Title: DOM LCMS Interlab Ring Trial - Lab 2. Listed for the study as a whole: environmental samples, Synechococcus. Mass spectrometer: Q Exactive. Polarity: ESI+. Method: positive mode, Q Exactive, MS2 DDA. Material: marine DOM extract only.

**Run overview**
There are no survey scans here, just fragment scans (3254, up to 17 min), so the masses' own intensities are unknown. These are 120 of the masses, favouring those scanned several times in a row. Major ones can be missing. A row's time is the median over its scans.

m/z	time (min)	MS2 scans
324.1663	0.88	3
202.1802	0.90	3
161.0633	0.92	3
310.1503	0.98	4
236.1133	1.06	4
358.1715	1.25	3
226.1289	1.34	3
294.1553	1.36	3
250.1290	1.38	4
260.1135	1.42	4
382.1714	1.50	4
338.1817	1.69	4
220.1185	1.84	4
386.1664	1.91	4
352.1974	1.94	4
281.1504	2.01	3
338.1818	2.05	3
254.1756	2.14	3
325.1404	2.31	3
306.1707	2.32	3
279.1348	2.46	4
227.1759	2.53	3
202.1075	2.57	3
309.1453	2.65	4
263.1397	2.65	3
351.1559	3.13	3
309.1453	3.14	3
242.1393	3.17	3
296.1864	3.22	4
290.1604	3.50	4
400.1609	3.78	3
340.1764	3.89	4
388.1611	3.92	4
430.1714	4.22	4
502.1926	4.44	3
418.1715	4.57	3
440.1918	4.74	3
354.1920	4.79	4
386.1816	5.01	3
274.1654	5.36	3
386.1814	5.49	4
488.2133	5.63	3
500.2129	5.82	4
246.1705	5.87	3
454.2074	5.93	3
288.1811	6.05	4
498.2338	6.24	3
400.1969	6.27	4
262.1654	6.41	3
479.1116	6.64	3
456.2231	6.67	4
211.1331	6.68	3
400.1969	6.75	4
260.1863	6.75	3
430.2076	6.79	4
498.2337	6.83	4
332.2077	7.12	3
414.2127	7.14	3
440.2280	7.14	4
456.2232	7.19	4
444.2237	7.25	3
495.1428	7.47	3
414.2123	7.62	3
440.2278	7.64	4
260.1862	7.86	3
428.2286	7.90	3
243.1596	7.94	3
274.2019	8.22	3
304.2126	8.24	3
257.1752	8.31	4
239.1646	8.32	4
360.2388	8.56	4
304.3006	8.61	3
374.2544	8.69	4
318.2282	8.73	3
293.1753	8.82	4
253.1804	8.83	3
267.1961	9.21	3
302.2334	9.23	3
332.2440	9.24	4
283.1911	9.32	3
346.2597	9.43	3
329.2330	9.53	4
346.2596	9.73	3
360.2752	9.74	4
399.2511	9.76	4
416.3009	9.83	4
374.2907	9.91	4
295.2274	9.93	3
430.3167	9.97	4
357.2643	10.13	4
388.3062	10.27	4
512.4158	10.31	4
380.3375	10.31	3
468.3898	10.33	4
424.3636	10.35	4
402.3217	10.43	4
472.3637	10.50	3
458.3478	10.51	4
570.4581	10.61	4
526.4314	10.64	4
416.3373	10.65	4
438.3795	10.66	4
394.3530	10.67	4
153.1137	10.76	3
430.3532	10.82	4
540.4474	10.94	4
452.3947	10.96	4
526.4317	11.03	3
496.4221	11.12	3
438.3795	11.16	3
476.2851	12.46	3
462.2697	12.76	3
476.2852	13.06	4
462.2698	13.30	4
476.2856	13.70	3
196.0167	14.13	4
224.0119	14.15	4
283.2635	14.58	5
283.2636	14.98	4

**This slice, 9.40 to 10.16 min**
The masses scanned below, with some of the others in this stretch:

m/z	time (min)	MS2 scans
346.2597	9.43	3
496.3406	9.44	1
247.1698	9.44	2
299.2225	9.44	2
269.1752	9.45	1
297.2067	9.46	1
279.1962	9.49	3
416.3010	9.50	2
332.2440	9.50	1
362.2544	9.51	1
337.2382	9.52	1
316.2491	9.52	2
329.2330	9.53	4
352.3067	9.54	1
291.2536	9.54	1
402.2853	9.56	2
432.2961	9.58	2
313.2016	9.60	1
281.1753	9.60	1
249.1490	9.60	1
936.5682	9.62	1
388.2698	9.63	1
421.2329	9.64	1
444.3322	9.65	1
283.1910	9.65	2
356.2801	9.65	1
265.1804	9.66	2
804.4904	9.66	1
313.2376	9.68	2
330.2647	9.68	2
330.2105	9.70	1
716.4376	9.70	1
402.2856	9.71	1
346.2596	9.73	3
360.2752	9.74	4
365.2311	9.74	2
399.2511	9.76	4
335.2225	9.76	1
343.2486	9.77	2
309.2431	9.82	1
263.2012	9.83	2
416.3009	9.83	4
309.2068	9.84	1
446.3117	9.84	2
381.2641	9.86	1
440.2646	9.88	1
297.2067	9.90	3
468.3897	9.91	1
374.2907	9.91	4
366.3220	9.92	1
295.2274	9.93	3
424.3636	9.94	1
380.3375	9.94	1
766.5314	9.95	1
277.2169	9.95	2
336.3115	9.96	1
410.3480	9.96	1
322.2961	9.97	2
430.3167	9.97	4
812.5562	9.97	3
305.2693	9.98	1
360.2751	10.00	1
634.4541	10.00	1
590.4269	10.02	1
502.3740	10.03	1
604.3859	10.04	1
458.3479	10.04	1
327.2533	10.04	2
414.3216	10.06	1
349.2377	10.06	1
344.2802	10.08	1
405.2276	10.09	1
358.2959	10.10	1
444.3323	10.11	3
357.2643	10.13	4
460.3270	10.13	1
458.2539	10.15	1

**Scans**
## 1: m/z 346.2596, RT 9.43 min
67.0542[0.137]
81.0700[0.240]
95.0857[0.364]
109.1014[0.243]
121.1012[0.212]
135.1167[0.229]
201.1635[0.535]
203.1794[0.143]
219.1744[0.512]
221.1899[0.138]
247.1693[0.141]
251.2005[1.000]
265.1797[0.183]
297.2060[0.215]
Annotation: Composition C18H36NO5+; not identified further.
Assigned peaks:
- 297.2060: C17H29O4+
- 265.1797: C16H25O3+
- 251.2005: C16H27O2+
- 247.1693: C16H23O2+
- 221.1899: C15H25O+
- 219.1744: C15H23O+
- 203.1794: C15H23+
- 201.1635: C15H21+
- 135.1167: C10H15+
- 121.1012: C9H13+
- 109.1014: C8H13+
- 95.0857: C7H11+
- 81.0700: C6H9+
- 67.0542: C5H7+

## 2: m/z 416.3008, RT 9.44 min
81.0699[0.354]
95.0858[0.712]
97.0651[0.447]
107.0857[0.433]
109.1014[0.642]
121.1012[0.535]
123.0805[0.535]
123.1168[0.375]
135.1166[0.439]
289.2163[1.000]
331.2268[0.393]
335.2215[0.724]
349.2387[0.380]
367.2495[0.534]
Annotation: Ion C22H42NO6+, likely [M+NH4]+ of C22H38O6; structure open.
Assigned peaks:
- 367.2495: C21H35O5+
- 349.2387: C21H33O4+
- 335.2215: C20H31O4+
- 331.2268: C21H31O3+
- 289.2163: C19H29O2+
- 135.1166: C10H15+
- 123.1168: C9H15+
- 121.1012: C9H13+
- 109.1014: C8H13+
- 107.0857: C8H11+
- 97.0651: C6H9O+
- 95.0858: C7H11+
- 81.0699: C6H9+

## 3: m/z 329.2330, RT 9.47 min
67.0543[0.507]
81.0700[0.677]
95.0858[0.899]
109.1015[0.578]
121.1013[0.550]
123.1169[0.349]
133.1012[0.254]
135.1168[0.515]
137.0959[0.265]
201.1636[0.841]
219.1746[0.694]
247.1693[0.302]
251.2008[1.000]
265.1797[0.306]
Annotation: Ion C18H33O5+, likely [M+H]+ of C18H32O5; structure open.
Assigned peaks:
- 265.1797: C16H25O3+
- 251.2008: C16H27O2+ loss of C2H6O3
- 247.1693: C16H23O2+
- 219.1746: C15H23O+
- 201.1636: C15H21+
- 137.0959: C9H13O+
- 135.1168: C10H15+
- 133.1012: C10H13+
- 123.1169: C9H15+
- 121.1013: C9H13+
- 109.1015: C8H13+
- 95.0858: C7H11+
- 81.0700: C6H9+
- 67.0543: C5H7+

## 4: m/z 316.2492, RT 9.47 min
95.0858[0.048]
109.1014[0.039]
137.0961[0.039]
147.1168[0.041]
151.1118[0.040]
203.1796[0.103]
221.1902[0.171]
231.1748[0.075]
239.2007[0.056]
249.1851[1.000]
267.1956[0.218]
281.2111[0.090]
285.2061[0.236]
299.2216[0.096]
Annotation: Composition C17H34NO4+; not identified further.
Assigned peaks:
- 299.2216: C17H31O4+ loss of NH3
- 285.2061: C16H29O4+ loss of CH5N
- 281.2111: C17H29O3+ loss of H2O + NH3
- 267.1956: C16H27O3+
- 249.1851: C16H25O2+
- 239.2007: C15H27O2+ loss of C2H7NO2
- 231.1748: C16H23O+
- 221.1902: C15H25O+
- 203.1796: C15H23+
- 151.1118: C10H15O+
- 147.1168: C11H15+
- 95.0858: C7H11+

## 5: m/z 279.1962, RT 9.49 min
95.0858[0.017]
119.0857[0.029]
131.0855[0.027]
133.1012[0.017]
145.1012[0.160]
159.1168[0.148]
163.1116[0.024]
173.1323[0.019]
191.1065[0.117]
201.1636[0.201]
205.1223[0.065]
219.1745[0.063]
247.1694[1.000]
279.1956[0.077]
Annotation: Composition C17H27O3+; not identified further.
Assigned peaks:
- 279.1956: C17H27O3+ (precursor)
- 247.1694: C16H23O2+ loss of CH4O
- 219.1745: C15H23O+ loss of C2H4O2
- 205.1223: C13H17O2+ loss of C4H10O
- 201.1636: C15H21+ loss of C2H6O3
- 191.1065: C12H15O2+ loss of C5H12O
- 159.1168: C12H15+
- 145.1012: C11H13+

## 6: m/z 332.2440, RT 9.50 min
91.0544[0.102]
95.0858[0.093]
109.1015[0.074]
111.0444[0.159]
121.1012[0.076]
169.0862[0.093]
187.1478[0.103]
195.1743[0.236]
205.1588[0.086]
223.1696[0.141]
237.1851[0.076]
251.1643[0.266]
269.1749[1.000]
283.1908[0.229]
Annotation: Ion C17H34NO5+, likely [M+NH4]+ of C17H30O5; structure open.
Assigned peaks:
- 283.1908: C16H27O4+
- 269.1749: C15H25O4+
- 251.1643: C15H23O3+
- 237.1851: C15H25O2+
- 223.1696: C14H23O2+
- 205.1588: C14H21O+
- 195.1743: C13H23O+
- 187.1478: C14H19+
- 169.0862: C9H13O3+
- 121.1012: C9H13+
- 111.0444: C6H7O2+
- 109.1015: C8H13+
- 95.0858: C7H11+
- 91.0544: C7H7+

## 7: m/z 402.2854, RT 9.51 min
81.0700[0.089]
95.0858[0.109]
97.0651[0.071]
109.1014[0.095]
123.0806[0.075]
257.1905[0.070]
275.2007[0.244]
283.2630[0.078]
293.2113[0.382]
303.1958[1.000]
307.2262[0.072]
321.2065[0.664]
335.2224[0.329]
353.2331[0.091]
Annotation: Ion C21H40NO6+, likely [M+NH4]+ of C21H36O6; structure open.
Assigned peaks:
- 353.2331: C20H33O5+
- 335.2224: C20H31O4+
- 321.2065: C19H29O4+
- 307.2262: C19H31O3+
- 303.1958: C19H27O3+
- 293.2113: C18H29O3+
- 283.2630: C18H35O2+
- 275.2007: C18H27O2+
- 257.1905: C18H25O+
- 109.1014: C8H13+
- 97.0651: C6H9O+
- 95.0858: C7H11+
- 81.0700: C6H9+

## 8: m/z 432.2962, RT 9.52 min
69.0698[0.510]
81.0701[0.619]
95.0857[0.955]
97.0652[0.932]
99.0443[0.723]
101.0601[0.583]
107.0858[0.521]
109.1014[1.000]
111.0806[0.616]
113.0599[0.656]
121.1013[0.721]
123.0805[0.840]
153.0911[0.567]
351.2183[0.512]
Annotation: Ion C22H42NO7+, likely [M+NH4]+ of C22H38O7; structure open.
Assigned peaks:
- 351.2183: C20H31O5+
- 153.0911: C9H13O2+
- 121.1013: C9H13+
- 113.0599: C6H9O2+
- 111.0806: C7H11O+
- 109.1014: C8H13+
- 107.0858: C8H11+
- 101.0601: C5H9O2+
- 99.0443: C5H7O2+
- 97.0652: C6H9O+
- 95.0857: C7H11+
- 81.0701: C6H9+
- 69.0698: C5H9+

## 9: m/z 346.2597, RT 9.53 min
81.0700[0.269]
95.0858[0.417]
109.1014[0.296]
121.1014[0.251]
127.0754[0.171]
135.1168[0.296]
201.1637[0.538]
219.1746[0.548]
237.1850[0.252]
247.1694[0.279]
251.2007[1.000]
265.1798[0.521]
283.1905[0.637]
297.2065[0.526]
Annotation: Composition C18H36NO5+; not identified further.
Assigned peaks:
- 297.2065: C17H29O4+
- 283.1905: C16H27O4+
- 265.1798: C16H25O3+
- 251.2007: C16H27O2+
- 247.1694: C16H23O2+
- 237.1850: C15H25O2+
- 219.1746: C15H23O+
- 201.1637: C15H21+
- 135.1168: C10H15+
- 127.0754: C7H11O2+
- 121.1014: C9H13+
- 109.1014: C8H13+
- 95.0858: C7H11+
- 81.0700: C6H9+

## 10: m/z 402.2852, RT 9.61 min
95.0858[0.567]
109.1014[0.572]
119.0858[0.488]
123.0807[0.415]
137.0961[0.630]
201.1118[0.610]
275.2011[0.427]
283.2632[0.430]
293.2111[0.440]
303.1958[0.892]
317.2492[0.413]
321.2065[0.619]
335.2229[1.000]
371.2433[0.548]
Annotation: Best ion formula, uncertain: C21H40NO6+.
Assigned peaks:
- 371.2433: C20H35O6+ loss of CH5N
- 335.2229: C20H31O4+
- 321.2065: C19H29O4+
- 303.1958: C19H27O3+
- 293.2111: C18H29O3+
- 283.2632: C18H35O2+
- 275.2011: C18H27O2+
- 201.1118: C10H17O4+
- 137.0961: C9H13O+
- 119.0858: C9H11+
- 109.1014: C8H13+
- 95.0858: C7H11+

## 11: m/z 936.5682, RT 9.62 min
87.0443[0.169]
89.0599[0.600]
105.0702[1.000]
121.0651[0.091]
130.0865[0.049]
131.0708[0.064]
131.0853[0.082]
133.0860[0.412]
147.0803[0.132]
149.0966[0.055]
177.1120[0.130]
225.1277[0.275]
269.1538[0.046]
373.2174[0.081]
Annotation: Best ion formula, uncertain: C50H82NO15+.
Assigned peaks:
- 373.2174: C26H29O2+
- 269.1538: C18H21O2+
- 225.1277: C16H17O+
- 177.1120: C8H17O4+
- 149.0966: C10H13O+
- 147.0803: C10H11O+
- 133.0860: C6H13O3+
- 131.0853: C10H11+
- 131.0708: C6H11O3+
- 121.0651: C8H9O+
- 105.0702: C8H9+
- 89.0599: C4H9O2+
- 87.0443: C4H7O2+

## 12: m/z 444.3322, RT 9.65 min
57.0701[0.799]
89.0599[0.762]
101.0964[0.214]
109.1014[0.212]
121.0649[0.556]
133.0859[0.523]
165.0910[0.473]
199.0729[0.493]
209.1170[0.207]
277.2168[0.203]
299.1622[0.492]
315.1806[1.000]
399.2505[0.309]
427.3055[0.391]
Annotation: [M+NH4]+ of C24H42O6; best candidate, uncertain: CC(C)(C)CC(C)(C)c1ccc(OCCOCCOCCOCCOCCO)cc1.
Assigned peaks:
- 427.3055: C24H43O6+ loss of NH3
- 315.1806: C16H27O6+
- 209.1170: C12H17O3+
- 165.0910: C10H13O2+
- 121.0649: C8H9O+
- 109.1014: C8H13+
- 101.0964: C6H13O+
- 57.0701: C4H9+
Possible structures for C24H42O6 [M+NH4]+ (probability):
- CC(C)(C)CC(C)(C)c1ccc(OCCOCCOCCOCCOCCO)cc1, p=53%
- none of these, p=47%

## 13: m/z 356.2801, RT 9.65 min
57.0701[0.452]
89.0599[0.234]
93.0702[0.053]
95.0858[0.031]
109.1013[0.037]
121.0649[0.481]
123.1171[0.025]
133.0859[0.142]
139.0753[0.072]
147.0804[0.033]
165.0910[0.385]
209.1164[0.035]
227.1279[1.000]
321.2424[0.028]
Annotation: Likely CC(C)(C)CC(C)(C)c1ccc(OCCOCCOCCO)cc1 (C20H34O4, [M+NH4]+).
Assigned peaks:
- 227.1279: C12H19O4+ (piece *c1ccc(OCCOCCOCCO)cc1)
- 165.0910: C10H13O2+
- 139.0753: C8H11O2+
- 121.0649: C8H9O+
- 93.0702: C7H9+
- 57.0701: C4H9+ (piece *C(C)(C)C)
Possible structures for C20H34O4 [M+NH4]+ (probability):
- CC(C)(C)CC(C)(C)c1ccc(OCCOCCOCCO)cc1, p=72%
- none of these, p=28%

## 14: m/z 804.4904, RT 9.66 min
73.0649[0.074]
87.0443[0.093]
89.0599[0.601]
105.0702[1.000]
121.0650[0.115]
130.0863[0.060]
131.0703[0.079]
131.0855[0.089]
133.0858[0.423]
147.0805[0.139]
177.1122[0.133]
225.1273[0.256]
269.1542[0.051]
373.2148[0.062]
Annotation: Ion C44H70NO12+, likely [M+NH4]+ of C44H66O12; structure open.
Assigned peaks:
- 373.2148: C26H29O2+
- 269.1542: C18H21O2+
- 225.1273: C16H17O+
- 147.0805: C10H11O+
- 131.0855: C10H11+
- 131.0703: C6H11O3+
- 121.0650: C8H9O+
- 105.0702: C8H9+
- 87.0443: C4H7O2+
- 73.0649: C4H9O+

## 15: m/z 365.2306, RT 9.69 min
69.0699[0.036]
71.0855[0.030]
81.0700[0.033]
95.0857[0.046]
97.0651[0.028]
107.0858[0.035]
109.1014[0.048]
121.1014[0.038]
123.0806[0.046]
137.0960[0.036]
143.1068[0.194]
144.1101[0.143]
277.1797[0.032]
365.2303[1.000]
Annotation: Best ion formula, uncertain: C19H34NaO5+. Another ion of the same compound would help confirm this.
Assigned peaks:
- 365.2303: C19H34NaO5+ (precursor)
- 277.1797: C17H25O3+
- 143.1068: C8H15O2+
- 137.0960: C9H13O+
- 121.1014: C9H13+
- 109.1014: C8H13+
- 107.0858: C8H11+
- 97.0651: C6H9O+
- 95.0857: C7H11+
- 81.0700: C6H9+
- 71.0855: C5H11+
- 69.0699: C5H9+

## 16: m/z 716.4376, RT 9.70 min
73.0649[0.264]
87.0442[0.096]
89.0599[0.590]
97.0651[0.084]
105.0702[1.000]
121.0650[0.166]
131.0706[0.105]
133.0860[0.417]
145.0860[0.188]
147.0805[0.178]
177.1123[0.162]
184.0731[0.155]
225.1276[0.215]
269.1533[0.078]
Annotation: Best ion formula, uncertain: C40H62NO10+.
Assigned peaks:
- 269.1533: C18H21O2+
- 225.1276: C16H17O+
- 147.0805: C10H11O+
- 145.0860: C7H13O3+
- 131.0706: C6H11O3+
- 121.0650: C8H9O+
- 105.0702: C8H9+
- 97.0651: C6H9O+
- 87.0442: C4H7O2+
- 73.0649: C4H9O+

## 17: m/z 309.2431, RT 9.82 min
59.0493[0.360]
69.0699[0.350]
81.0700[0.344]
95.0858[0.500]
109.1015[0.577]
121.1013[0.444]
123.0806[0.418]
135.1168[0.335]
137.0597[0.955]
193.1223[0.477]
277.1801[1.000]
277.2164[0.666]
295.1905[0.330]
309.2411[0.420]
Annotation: Composition C19H33O3+; not identified further.
Assigned peaks:
- 309.2411: C19H33O3+ (precursor)
- 277.2164: C18H29O2+ loss of CH4O
- 193.1223: C12H17O2+
- 137.0597: C8H9O2+
- 135.1168: C10H15+
- 121.1013: C9H13+
- 109.1015: C8H13+
- 95.0858: C7H11+
- 81.0700: C6H9+
- 69.0699: C5H9+
- 59.0493: C3H7O+

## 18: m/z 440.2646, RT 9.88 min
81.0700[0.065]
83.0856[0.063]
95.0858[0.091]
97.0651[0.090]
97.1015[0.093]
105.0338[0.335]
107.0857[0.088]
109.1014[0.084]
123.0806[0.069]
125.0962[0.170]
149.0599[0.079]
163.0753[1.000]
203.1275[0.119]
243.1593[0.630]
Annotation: Ion C23H38NO7+, likely [M+NH4]+ of C23H34O7; structure open.
Assigned peaks:
- 243.1593: C13H23O4+
- 203.1275: C10H19O4+
- 163.0753: C10H11O2+
- 149.0599: C9H9O2+
- 125.0962: C8H13O+
- 109.1014: C8H13+
- 107.0857: C8H11+
- 105.0338: C7H5O+
- 97.1015: C7H13+
- 97.0651: C6H9O+
- 95.0858: C7H11+
- 83.0856: C6H11+
- 81.0700: C6H9+

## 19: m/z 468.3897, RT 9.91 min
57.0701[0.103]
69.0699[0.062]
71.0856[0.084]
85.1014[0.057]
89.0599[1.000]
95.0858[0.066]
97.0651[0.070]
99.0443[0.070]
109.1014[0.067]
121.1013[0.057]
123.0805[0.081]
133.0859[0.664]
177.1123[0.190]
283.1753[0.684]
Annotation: Ion C24H54NO7+, likely [M+NH4]+ of C24H50O7; structure open.
Assigned peaks:
- 283.1753: C12H27O7+
- 121.1013: C9H13+
- 109.1014: C8H13+
- 99.0443: C5H7O2+
- 97.0651: C6H9O+
- 95.0858: C7H11+
- 85.1014: C6H13+
- 71.0856: C5H11+
- 69.0699: C5H9+
- 57.0701: C4H9+
Possible structures for C24H50O7 [M+NH4]+ (probability):
- Hexaethylene glycol monododecyl ether, CCCCCCCCCCCCOCCOCCOCCOCCOCCOCCO, p=38%
- CCCCCCCCCCC(C)OCCOCCOCCOCCOCCOCCO (in silico), p=5%
- none of these, p=57%

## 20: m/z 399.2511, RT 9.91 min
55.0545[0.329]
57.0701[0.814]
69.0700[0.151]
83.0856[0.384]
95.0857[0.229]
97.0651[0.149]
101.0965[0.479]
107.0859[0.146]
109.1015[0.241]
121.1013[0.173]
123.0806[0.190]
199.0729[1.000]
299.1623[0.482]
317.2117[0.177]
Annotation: [M+H]+ of C18H39O7P; best candidate, uncertain: Tri(butoxyethyl)phosphate, CCCCOCCOP(=O)(OCCOCCCC)OCCOCCCC.
Assigned peaks:
- 299.1623: C12H28O6P+
- 199.0729: C6H16O5P+
- 121.1013: C9H13+
- 109.1015: C8H13+
- 107.0859: C8H11+
- 101.0965: C6H13O+
- 97.0651: C6H9O+
- 95.0857: C7H11+
- 83.0856: C6H11+
- 69.0700: C5H9+
- 57.0701: C4H9+
- 55.0545: C4H7+
Possible structures for C18H39O7P [M+H]+ (probability):
- Tri(butoxyethyl)phosphate, CCCCOCCOP(=O)(OCCOCCCC)OCCOCCCC, p=67%
- none of these, p=33%

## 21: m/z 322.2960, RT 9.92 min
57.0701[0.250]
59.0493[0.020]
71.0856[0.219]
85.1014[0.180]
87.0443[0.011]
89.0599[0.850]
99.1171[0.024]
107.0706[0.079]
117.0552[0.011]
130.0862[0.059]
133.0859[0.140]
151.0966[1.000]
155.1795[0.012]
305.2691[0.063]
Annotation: Likely 2-[2-(2-undecoxyethoxy)ethoxy]ethanol, CCCCCCCCCCCOCCOCCOCCO or a close isomer (C17H36O4, [M+NH4]+).
Assigned peaks:
- 305.2691: C17H37O4+ loss of NH3
- 151.0966: C6H15O4+
- 107.0706: C4H11O3+
- 85.1014: C6H13+
- 71.0856: C5H11+
- 57.0701: C4H9+

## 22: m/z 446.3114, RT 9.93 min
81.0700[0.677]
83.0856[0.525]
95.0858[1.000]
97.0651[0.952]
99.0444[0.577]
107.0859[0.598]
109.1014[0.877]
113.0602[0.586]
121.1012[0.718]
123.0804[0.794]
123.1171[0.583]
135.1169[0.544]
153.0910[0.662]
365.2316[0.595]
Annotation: Ion C23H44NO7+, likely [M+NH4]+ of C23H40O7; structure open.
Assigned peaks:
- 365.2316: C21H33O5+
- 153.0910: C9H13O2+
- 135.1169: C10H15+
- 123.1171: C9H15+
- 121.1012: C9H13+
- 113.0602: C6H9O2+
- 109.1014: C8H13+
- 107.0859: C8H11+
- 99.0444: C5H7O2+
- 97.0651: C6H9O+
- 95.0858: C7H11+
- 83.0856: C6H11+
- 81.0700: C6H9+

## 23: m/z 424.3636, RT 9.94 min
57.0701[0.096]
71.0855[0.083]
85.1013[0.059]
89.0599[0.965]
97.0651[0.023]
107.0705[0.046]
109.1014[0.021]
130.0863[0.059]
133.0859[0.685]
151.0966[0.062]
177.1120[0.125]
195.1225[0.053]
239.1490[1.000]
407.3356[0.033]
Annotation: Likely Laureth-5, CCCCCCCCCCCCOCCOCCOCCOCCOCCO or a close isomer (C22H46O6, [M+NH4]+). Class: Organooxygen compounds.
Assigned peaks:
- 239.1490: C10H23O6+
- 195.1225: C8H19O5+
- 151.0966: C6H15O4+
- 107.0705: C4H11O3+
- 85.1013: C6H13+
- 71.0855: C5H11+
- 57.0701: C4H9+

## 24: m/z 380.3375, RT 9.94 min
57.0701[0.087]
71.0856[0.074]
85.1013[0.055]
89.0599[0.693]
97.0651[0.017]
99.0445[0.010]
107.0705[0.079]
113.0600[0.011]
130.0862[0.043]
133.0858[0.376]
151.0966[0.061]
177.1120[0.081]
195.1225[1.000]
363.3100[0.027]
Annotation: [M+NH4]+ of C20H42O5; a weak lead is 3,6,9,12-Tetraoxatetracosan-1-ol, CCCCCCCCCCCCOCCOCCOCCOCCO or something close to it. Class: Organooxygen compounds.
Assigned peaks:
- 195.1225: C8H19O5+
- 151.0966: C6H15O4+
- 107.0705: C4H11O3+
- 85.1013: C6H13+
- 71.0856: C5H11+
- 57.0701: C4H9+

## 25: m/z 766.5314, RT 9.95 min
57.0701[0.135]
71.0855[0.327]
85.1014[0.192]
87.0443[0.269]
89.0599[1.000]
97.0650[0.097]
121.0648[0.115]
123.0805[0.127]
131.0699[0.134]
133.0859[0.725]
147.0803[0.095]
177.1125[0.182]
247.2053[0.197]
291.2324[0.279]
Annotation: [M+NH4]+ of C39H72O13; a weak lead is CCCCCCCCCc1ccc(OCCOCCOCCOCCOCCOCCOCCOCCOCCOCCOCCOCCO)cc1 or something close to it.
Assigned peaks:
- 291.2324: C19H31O2+
- 247.2053: C17H27O+
- 177.1125: C8H17O4+
- 147.0803: C10H11O+
- 133.0859: C6H13O3+
- 131.0699: C6H11O3+
- 121.0648: C8H9O+
- 97.0650: C6H9O+
- 89.0599: C4H9O2+
- 87.0443: C4H7O2+
- 85.1014: C6H13+
- 71.0855: C5H11+
- 57.0701: C4H9+
Possible structures for C39H72O13 [M+NH4]+ (probability):
- CCCCCCCCCc1ccc(OCCOCCOCCOCCOCCOCCOCCOCCOCCOCCOCCOCCO)cc1, p=33%
- CCCCCCC(C)(C)c1ccc(OCCOCCOCCOCCOCCOCCOCCOCCOCCOCCOCCOCCO)cc1, p=4%
- none of these, p=63%

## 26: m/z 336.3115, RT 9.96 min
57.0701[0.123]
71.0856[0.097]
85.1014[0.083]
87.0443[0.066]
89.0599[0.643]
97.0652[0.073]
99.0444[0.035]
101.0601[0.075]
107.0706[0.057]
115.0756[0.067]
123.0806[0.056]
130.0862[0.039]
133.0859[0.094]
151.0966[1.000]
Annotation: Likely Triethylene Glycol Monododecyl Ether, CCCCCCCCCCCCOCCOCCOCCO or a close isomer (C18H38O4, [M+NH4]+). Class: Organooxygen compounds.
Assigned peaks:
- 151.0966: C6H15O4+
- 115.0756: C6H11O2+
- 107.0706: C4H11O3+
- 101.0601: C5H9O2+
- 97.0652: C6H9O+
- 87.0443: C4H7O2+
- 85.1014: C6H13+
- 71.0856: C5H11+
- 57.0701: C4H9+

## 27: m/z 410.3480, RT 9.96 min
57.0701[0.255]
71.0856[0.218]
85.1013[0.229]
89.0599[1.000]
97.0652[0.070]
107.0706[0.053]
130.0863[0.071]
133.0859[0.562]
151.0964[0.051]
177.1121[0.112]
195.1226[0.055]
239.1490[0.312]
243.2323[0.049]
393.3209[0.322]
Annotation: [M+NH4]+ of C21H44O6; a weak lead is 2-[2-[2-[2-(2-undecoxyethoxy)ethoxy]ethoxy]ethoxy]ethanol, CCCCCCCCCCCOCCOCCOCCOCCOCCO or something close to it.
Assigned peaks:
- 393.3209: C21H45O6+ loss of NH3
- 239.1490: C10H23O6+
- 195.1226: C8H19O5+
- 151.0964: C6H15O4+
- 107.0706: C4H11O3+
- 97.0652: C6H9O+
- 85.1013: C6H13+
- 71.0856: C5H11+
- 57.0701: C4H9+

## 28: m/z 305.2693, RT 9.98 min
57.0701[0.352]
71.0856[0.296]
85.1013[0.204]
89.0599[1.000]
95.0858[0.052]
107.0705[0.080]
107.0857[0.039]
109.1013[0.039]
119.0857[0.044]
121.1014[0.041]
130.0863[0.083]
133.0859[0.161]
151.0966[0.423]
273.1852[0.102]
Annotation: Appears at about the same time as scan 21, and the two masses fit one molecule, C17H36O4, as [M+NH4]+ there and [M+H]+ here. [M+H]+ of C17H36O4; a weak lead is 2-[2-(2-undecoxyethoxy)ethoxy]ethanol, CCCCCCCCCCCOCCOCCOCCO or something close to it.
Assigned peaks:
- 151.0966: C6H15O4+
- 121.1014: C9H13+
- 119.0857: C9H11+
- 107.0705: C4H11O3+
- 95.0858: C7H11+
- 85.1013: C6H13+
- 71.0856: C5H11+
- 57.0701: C4H9+

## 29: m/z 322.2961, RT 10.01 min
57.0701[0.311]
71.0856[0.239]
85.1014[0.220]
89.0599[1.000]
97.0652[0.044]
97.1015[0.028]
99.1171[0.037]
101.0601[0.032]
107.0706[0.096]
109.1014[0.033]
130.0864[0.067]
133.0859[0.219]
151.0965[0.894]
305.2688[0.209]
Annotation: Likely 2-[2-(2-undecoxyethoxy)ethoxy]ethanol, CCCCCCCCCCCOCCOCCOCCO or a close isomer (C17H36O4, [M+NH4]+). Class: Organooxygen compounds.
Assigned peaks:
- 305.2688: C17H37O4+ loss of NH3
- 151.0965: C6H15O4+
- 107.0706: C4H11O3+
- 97.0652: C6H9O+
- 85.1014: C6H13+
- 71.0856: C5H11+
- 57.0701: C4H9+

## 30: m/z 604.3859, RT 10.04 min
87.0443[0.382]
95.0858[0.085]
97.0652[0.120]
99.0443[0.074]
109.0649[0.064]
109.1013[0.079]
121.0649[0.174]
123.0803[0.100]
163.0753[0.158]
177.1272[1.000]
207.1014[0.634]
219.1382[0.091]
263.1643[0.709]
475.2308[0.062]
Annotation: [M+NH4]+ of C34H50O8; best candidate, uncertain: Cc1cc(CCC(=O)OCCOCCOCCOC(=O)CCc2cc(C)c(O)c(C(C)(C)C)c2)cc(C(C)(C)C)c1O. Class: Benzene and substituted derivatives.
Assigned peaks:
- 263.1643: C16H23O3+
- 219.1382: C14H19O2+
- 207.1014: C12H15O3+
- 177.1272: C12H17O+
- 163.0753: C10H11O2+
- 121.0649: C8H9O+
- 109.1013: C8H13+
- 109.0649: C7H9O+
- 99.0443: C5H7O2+
- 97.0652: C6H9O+
- 95.0858: C7H11+
- 87.0443: C4H7O2+
Possible structures for C34H50O8 [M+NH4]+ (probability):
- Cc1cc(CCC(=O)OCCOCCOCCOC(=O)CCc2cc(C)c(O)c(C(C)(C)C)c2)cc(C(C)(C)C)c1O, p=60%
- none of these, p=40%

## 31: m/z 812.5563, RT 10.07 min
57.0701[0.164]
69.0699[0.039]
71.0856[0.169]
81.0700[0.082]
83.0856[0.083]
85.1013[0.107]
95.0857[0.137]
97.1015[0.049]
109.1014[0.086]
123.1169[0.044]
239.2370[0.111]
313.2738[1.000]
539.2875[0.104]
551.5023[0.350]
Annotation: Fragments are those of a sulfoquinovosyldiacylglycerol. Mass fits SQDG 16:0_16:0, C41H78O12S, as [M+NH4]+.
Assigned peaks:
- 551.5023: C35H67O4+
- 539.2875: C25H47O10S+
- 313.2738: C19H37O3+
- 239.2370: C16H31O+
- 123.1169: C9H15+
- 109.1014: C8H13+
- 97.1015: C7H13+
- 95.0857: C7H11+
- 85.1013: C6H13+
- 83.0856: C6H11+
- 81.0700: C6H9+
- 71.0856: C5H11+
- 57.0701: C4H9+

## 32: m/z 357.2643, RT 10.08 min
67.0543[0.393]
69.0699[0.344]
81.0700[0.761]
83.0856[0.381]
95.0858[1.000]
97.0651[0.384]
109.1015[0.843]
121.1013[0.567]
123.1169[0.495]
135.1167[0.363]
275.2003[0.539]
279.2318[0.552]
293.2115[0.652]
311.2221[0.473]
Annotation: Ion C20H37O5+, likely [M+H]+ of C20H36O5; structure open.
Assigned peaks:
- 311.2221: C18H31O4+ loss of C2H6O
- 293.2115: C18H29O3+
- 279.2318: C18H31O2+ loss of C2H6O3
- 275.2003: C18H27O2+
- 135.1167: C10H15+
- 123.1169: C9H15+
- 121.1013: C9H13+
- 109.1015: C8H13+
- 97.0651: C6H9O+
- 95.0858: C7H11+
- 83.0856: C6H11+
- 81.0700: C6H9+
- 69.0699: C5H9+
- 67.0543: C5H7+

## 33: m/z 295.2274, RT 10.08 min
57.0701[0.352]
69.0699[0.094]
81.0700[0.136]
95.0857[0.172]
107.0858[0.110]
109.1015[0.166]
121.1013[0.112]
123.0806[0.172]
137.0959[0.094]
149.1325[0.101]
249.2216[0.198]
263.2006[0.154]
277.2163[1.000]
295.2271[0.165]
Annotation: Composition C18H31O3+; not identified further.
Assigned peaks:
- 295.2271: C18H31O3+ (precursor)
- 277.2163: C18H29O2+ loss of H2O
- 263.2006: C17H27O2+ loss of CH4O
- 249.2216: C17H29O+ loss of CH2O2
- 149.1325: C11H17+
- 137.0959: C9H13O+
- 121.1013: C9H13+
- 109.1015: C8H13+
- 107.0858: C8H11+
- 95.0857: C7H11+
- 81.0700: C6H9+
- 69.0699: C5H9+
- 57.0701: C4H9+

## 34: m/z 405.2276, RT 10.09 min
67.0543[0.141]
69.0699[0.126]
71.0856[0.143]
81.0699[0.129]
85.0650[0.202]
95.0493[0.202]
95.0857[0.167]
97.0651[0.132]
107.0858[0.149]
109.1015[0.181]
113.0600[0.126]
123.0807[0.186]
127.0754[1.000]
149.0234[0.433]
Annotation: Ion C23H33O6+, likely [M+H]+ of C23H32O6; structure open.
Assigned peaks:
- 149.0234: C8H5O3+
- 127.0754: C7H11O2+
- 113.0600: C6H9O2+
- 109.1015: C8H13+
- 107.0858: C8H11+
- 97.0651: C6H9O+
- 95.0857: C7H11+
- 95.0493: C6H7O+
- 85.0650: C5H9O+
- 81.0699: C6H9+
- 71.0856: C5H11+
- 69.0699: C5H9+
- 67.0543: C5H7+

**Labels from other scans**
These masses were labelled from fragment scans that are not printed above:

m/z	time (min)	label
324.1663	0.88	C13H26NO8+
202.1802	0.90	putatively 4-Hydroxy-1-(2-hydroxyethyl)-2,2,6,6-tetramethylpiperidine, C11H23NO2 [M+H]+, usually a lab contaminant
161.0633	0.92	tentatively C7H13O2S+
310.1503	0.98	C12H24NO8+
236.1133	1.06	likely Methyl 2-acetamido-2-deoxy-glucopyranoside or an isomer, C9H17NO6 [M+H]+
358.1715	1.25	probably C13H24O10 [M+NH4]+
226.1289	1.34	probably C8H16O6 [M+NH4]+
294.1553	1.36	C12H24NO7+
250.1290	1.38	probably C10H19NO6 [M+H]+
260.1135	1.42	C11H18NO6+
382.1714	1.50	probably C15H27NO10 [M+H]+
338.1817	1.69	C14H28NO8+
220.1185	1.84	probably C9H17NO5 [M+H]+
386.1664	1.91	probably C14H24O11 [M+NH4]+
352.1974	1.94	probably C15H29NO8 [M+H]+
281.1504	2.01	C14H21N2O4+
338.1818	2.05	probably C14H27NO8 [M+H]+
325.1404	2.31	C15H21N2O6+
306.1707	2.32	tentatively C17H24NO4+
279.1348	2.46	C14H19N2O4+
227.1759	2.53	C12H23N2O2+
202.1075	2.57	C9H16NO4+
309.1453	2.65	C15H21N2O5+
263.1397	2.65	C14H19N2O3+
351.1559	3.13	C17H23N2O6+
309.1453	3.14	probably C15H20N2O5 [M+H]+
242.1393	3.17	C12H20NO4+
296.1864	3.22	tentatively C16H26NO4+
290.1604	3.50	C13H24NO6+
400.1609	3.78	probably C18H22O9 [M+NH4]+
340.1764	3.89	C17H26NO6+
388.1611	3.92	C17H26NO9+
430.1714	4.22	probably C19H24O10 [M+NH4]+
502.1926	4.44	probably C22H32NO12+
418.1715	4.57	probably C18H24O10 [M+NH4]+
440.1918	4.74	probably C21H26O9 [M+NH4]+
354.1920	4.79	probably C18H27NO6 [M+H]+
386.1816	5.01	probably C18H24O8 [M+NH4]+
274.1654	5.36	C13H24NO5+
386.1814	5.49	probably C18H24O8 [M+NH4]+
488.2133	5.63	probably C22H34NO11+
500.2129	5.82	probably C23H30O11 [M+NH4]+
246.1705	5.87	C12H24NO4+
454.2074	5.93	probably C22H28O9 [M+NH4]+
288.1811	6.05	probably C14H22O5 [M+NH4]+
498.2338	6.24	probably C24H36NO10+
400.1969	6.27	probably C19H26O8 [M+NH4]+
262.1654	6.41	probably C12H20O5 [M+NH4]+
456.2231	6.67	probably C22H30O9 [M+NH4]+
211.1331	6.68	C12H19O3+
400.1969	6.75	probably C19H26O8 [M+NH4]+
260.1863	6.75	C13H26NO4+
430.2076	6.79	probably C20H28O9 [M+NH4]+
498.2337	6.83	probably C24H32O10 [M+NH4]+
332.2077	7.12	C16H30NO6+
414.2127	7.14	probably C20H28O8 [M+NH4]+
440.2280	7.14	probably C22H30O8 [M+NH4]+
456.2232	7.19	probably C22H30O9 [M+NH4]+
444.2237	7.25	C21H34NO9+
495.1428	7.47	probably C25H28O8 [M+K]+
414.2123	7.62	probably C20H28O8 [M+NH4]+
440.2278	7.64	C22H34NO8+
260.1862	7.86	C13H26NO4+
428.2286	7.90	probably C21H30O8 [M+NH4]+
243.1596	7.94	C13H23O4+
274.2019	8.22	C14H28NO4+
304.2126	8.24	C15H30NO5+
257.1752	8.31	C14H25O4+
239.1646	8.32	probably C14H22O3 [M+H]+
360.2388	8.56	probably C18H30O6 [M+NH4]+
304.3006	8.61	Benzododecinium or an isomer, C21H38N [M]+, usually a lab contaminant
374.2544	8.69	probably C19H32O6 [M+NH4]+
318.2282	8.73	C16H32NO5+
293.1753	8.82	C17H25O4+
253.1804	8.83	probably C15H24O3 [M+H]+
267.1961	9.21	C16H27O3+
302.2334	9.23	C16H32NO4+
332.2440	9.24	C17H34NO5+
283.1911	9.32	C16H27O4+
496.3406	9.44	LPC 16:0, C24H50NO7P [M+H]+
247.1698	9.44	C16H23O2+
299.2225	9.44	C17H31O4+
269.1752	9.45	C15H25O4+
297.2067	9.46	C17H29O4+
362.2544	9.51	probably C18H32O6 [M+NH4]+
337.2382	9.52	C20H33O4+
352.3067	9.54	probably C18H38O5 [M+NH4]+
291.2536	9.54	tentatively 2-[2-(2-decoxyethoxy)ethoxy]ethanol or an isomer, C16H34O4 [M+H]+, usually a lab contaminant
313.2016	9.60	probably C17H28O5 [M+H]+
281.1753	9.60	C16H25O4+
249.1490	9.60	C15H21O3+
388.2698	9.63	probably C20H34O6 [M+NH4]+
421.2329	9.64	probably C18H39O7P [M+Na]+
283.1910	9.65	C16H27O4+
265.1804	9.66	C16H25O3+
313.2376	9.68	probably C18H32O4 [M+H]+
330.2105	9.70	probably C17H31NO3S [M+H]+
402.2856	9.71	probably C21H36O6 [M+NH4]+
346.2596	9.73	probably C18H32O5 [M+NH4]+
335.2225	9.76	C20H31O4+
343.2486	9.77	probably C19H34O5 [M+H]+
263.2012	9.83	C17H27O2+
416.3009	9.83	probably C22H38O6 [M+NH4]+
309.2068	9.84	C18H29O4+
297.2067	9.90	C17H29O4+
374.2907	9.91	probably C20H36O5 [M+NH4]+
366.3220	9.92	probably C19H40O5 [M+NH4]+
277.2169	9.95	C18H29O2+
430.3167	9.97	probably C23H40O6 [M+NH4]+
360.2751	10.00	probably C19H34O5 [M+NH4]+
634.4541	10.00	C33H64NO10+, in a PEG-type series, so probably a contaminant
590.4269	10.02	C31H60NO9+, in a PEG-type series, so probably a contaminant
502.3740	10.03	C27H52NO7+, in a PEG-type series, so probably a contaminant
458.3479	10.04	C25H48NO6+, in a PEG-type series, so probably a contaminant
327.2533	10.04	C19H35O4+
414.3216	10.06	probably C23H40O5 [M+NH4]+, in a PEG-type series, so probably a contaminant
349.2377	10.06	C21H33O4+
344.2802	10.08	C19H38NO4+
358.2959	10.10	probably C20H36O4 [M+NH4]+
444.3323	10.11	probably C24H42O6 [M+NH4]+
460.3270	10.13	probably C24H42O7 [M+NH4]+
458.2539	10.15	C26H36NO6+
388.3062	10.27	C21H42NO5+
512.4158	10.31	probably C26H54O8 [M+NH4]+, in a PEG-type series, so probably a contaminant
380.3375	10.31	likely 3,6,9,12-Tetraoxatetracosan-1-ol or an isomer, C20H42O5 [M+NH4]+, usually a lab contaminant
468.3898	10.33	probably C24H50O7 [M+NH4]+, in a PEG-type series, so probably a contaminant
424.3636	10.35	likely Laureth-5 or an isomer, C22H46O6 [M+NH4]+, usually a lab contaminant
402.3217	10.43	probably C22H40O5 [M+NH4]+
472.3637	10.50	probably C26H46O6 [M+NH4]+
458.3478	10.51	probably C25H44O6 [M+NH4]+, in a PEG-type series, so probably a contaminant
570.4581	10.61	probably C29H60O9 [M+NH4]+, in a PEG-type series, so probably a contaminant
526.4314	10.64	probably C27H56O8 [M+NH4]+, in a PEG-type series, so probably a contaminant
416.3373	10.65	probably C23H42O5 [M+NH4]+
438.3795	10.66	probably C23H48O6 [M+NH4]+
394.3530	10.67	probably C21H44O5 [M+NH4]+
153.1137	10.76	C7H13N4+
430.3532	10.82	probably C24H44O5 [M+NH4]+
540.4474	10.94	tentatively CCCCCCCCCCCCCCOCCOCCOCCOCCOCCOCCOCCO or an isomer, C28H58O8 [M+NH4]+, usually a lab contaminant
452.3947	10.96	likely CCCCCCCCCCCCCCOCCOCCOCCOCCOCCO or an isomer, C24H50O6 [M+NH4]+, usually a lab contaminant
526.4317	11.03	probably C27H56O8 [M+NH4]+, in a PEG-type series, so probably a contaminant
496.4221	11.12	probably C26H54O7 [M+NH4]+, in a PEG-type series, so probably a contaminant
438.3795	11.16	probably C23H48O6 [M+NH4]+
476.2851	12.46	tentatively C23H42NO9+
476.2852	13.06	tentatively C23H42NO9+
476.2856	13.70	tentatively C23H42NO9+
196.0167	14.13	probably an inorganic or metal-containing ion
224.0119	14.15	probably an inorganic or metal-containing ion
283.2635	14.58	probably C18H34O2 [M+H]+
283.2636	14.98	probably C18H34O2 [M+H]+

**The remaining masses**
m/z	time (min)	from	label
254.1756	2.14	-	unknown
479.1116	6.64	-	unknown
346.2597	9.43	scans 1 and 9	C18H36NO5+
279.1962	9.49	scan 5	C17H27O3+
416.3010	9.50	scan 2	probably C22H38O6 [M+NH4]+
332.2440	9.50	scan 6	probably C17H30O5 [M+NH4]+
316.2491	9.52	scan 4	C17H34NO4+
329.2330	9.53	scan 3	probably C18H32O5 [M+H]+
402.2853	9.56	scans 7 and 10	probably C21H36O6 [M+NH4]+
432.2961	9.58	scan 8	probably C22H38O7 [M+NH4]+
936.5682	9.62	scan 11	tentatively C50H82NO15+
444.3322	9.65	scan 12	tentatively CC(C)(C)CC(C)(C)c1ccc(OCCOCCOCCOCCOCCO)cc1, C24H42O6 [M+NH4]+, usually a lab contaminant
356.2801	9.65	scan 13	likely CC(C)(C)CC(C)(C)c1ccc(OCCOCCOCCO)cc1, C20H34O4 [M+NH4]+, usually a lab contaminant
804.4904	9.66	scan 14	probably C44H66O12 [M+NH4]+
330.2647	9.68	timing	probably [M+NH4]+ of the molecule that gives 313.2376 (C18H32O4)
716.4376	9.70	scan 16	tentatively C40H62NO10+
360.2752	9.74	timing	probably [M+NH4]+ of the molecule that gives 343.2486 (C19H34O5)
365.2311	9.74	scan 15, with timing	probably [M+Na]+ of the molecule that gives 343.2486 (C19H34O5)
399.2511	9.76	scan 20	tentatively Tri(butoxyethyl)phosphate, C18H39O7P [M+H]+, usually a lab contaminant
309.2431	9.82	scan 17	C19H33O3+
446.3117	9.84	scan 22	probably C23H40O7 [M+NH4]+
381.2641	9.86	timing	probably [M+H-H2O]+ of the molecule that gives 416.3009 (C22H38O6)
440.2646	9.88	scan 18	probably C23H34O7 [M+NH4]+
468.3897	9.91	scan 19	probably C24H50O7 [M+NH4]+, in a PEG-type series, so probably a contaminant
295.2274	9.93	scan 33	C18H31O3+
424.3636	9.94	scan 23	likely Laureth-5 or an isomer, C22H46O6 [M+NH4]+, usually a lab contaminant
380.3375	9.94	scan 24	tentatively 3,6,9,12-Tetraoxatetracosan-1-ol or an isomer, C20H42O5 [M+NH4]+, usually a lab contaminant
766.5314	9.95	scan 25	tentatively CCCCCCCCCc1ccc(OCCOCCOCCOCCOCCOCCOCCOCCOCCOCCOCCOCCO)cc1 or an isomer, C39H72O13 [M+NH4]+, usually a lab contaminant
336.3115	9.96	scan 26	likely Triethylene Glycol Monododecyl Ether or an isomer, C18H38O4 [M+NH4]+, usually a lab contaminant
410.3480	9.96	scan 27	tentatively 2-[2-[2-[2-(2-undecoxyethoxy)ethoxy]ethoxy]ethoxy]ethanol or an isomer, C21H44O6 [M+NH4]+, usually a lab contaminant
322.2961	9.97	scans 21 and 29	likely 2-[2-(2-undecoxyethoxy)ethoxy]ethanol or an isomer, C17H36O4 [M+NH4]+, usually a lab contaminant
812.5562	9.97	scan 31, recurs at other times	SQDG 16:0_16:0, C41H78O12S [M+NH4]+ (perhaps background, or a peak's tail)
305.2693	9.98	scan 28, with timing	probably [M+H]+ of the molecule that gives 322.2961 (likely 2-[2-(2-undecoxyethoxy)ethoxy]ethanol or an isomer), usually a lab contaminant
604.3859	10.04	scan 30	tentatively Cc1cc(CCC(=O)OCCOCCOCCOC(=O)CCc2cc(C)c(O)c(C(C)(C)C)c2)cc(C(C)(C)C)c1O, C34H50O8 [M+NH4]+, usually a lab contaminant
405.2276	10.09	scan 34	probably C23H32O6 [M+H]+
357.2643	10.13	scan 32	probably C20H36O5 [M+H]+
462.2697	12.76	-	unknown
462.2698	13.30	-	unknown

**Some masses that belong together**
- At 9.68 min, 2 masses probably come from one molecule, C18H32O4: 313.2376 [M+H]+ and 330.2647 [M+NH4]+.
- At 9.77 min, 3 masses probably come from one molecule, C19H34O5: 343.2486 [M+H]+, 365.2311 [M+Na]+ and 360.2752 [M+NH4]+.
- At 9.83 min, 2 masses probably come from one molecule, C22H38O6: 416.3009 [M+NH4]+ and 381.2641 [M+H-H2O]+.
- At 9.97 min, 2 masses probably come from one molecule, likely 2-[2-(2-undecoxyethoxy)ethoxy]ethanol or an isomer (C17H36O4), usually a lab contaminant: 322.2961 [M+NH4]+ and 305.2693 [M+H]+.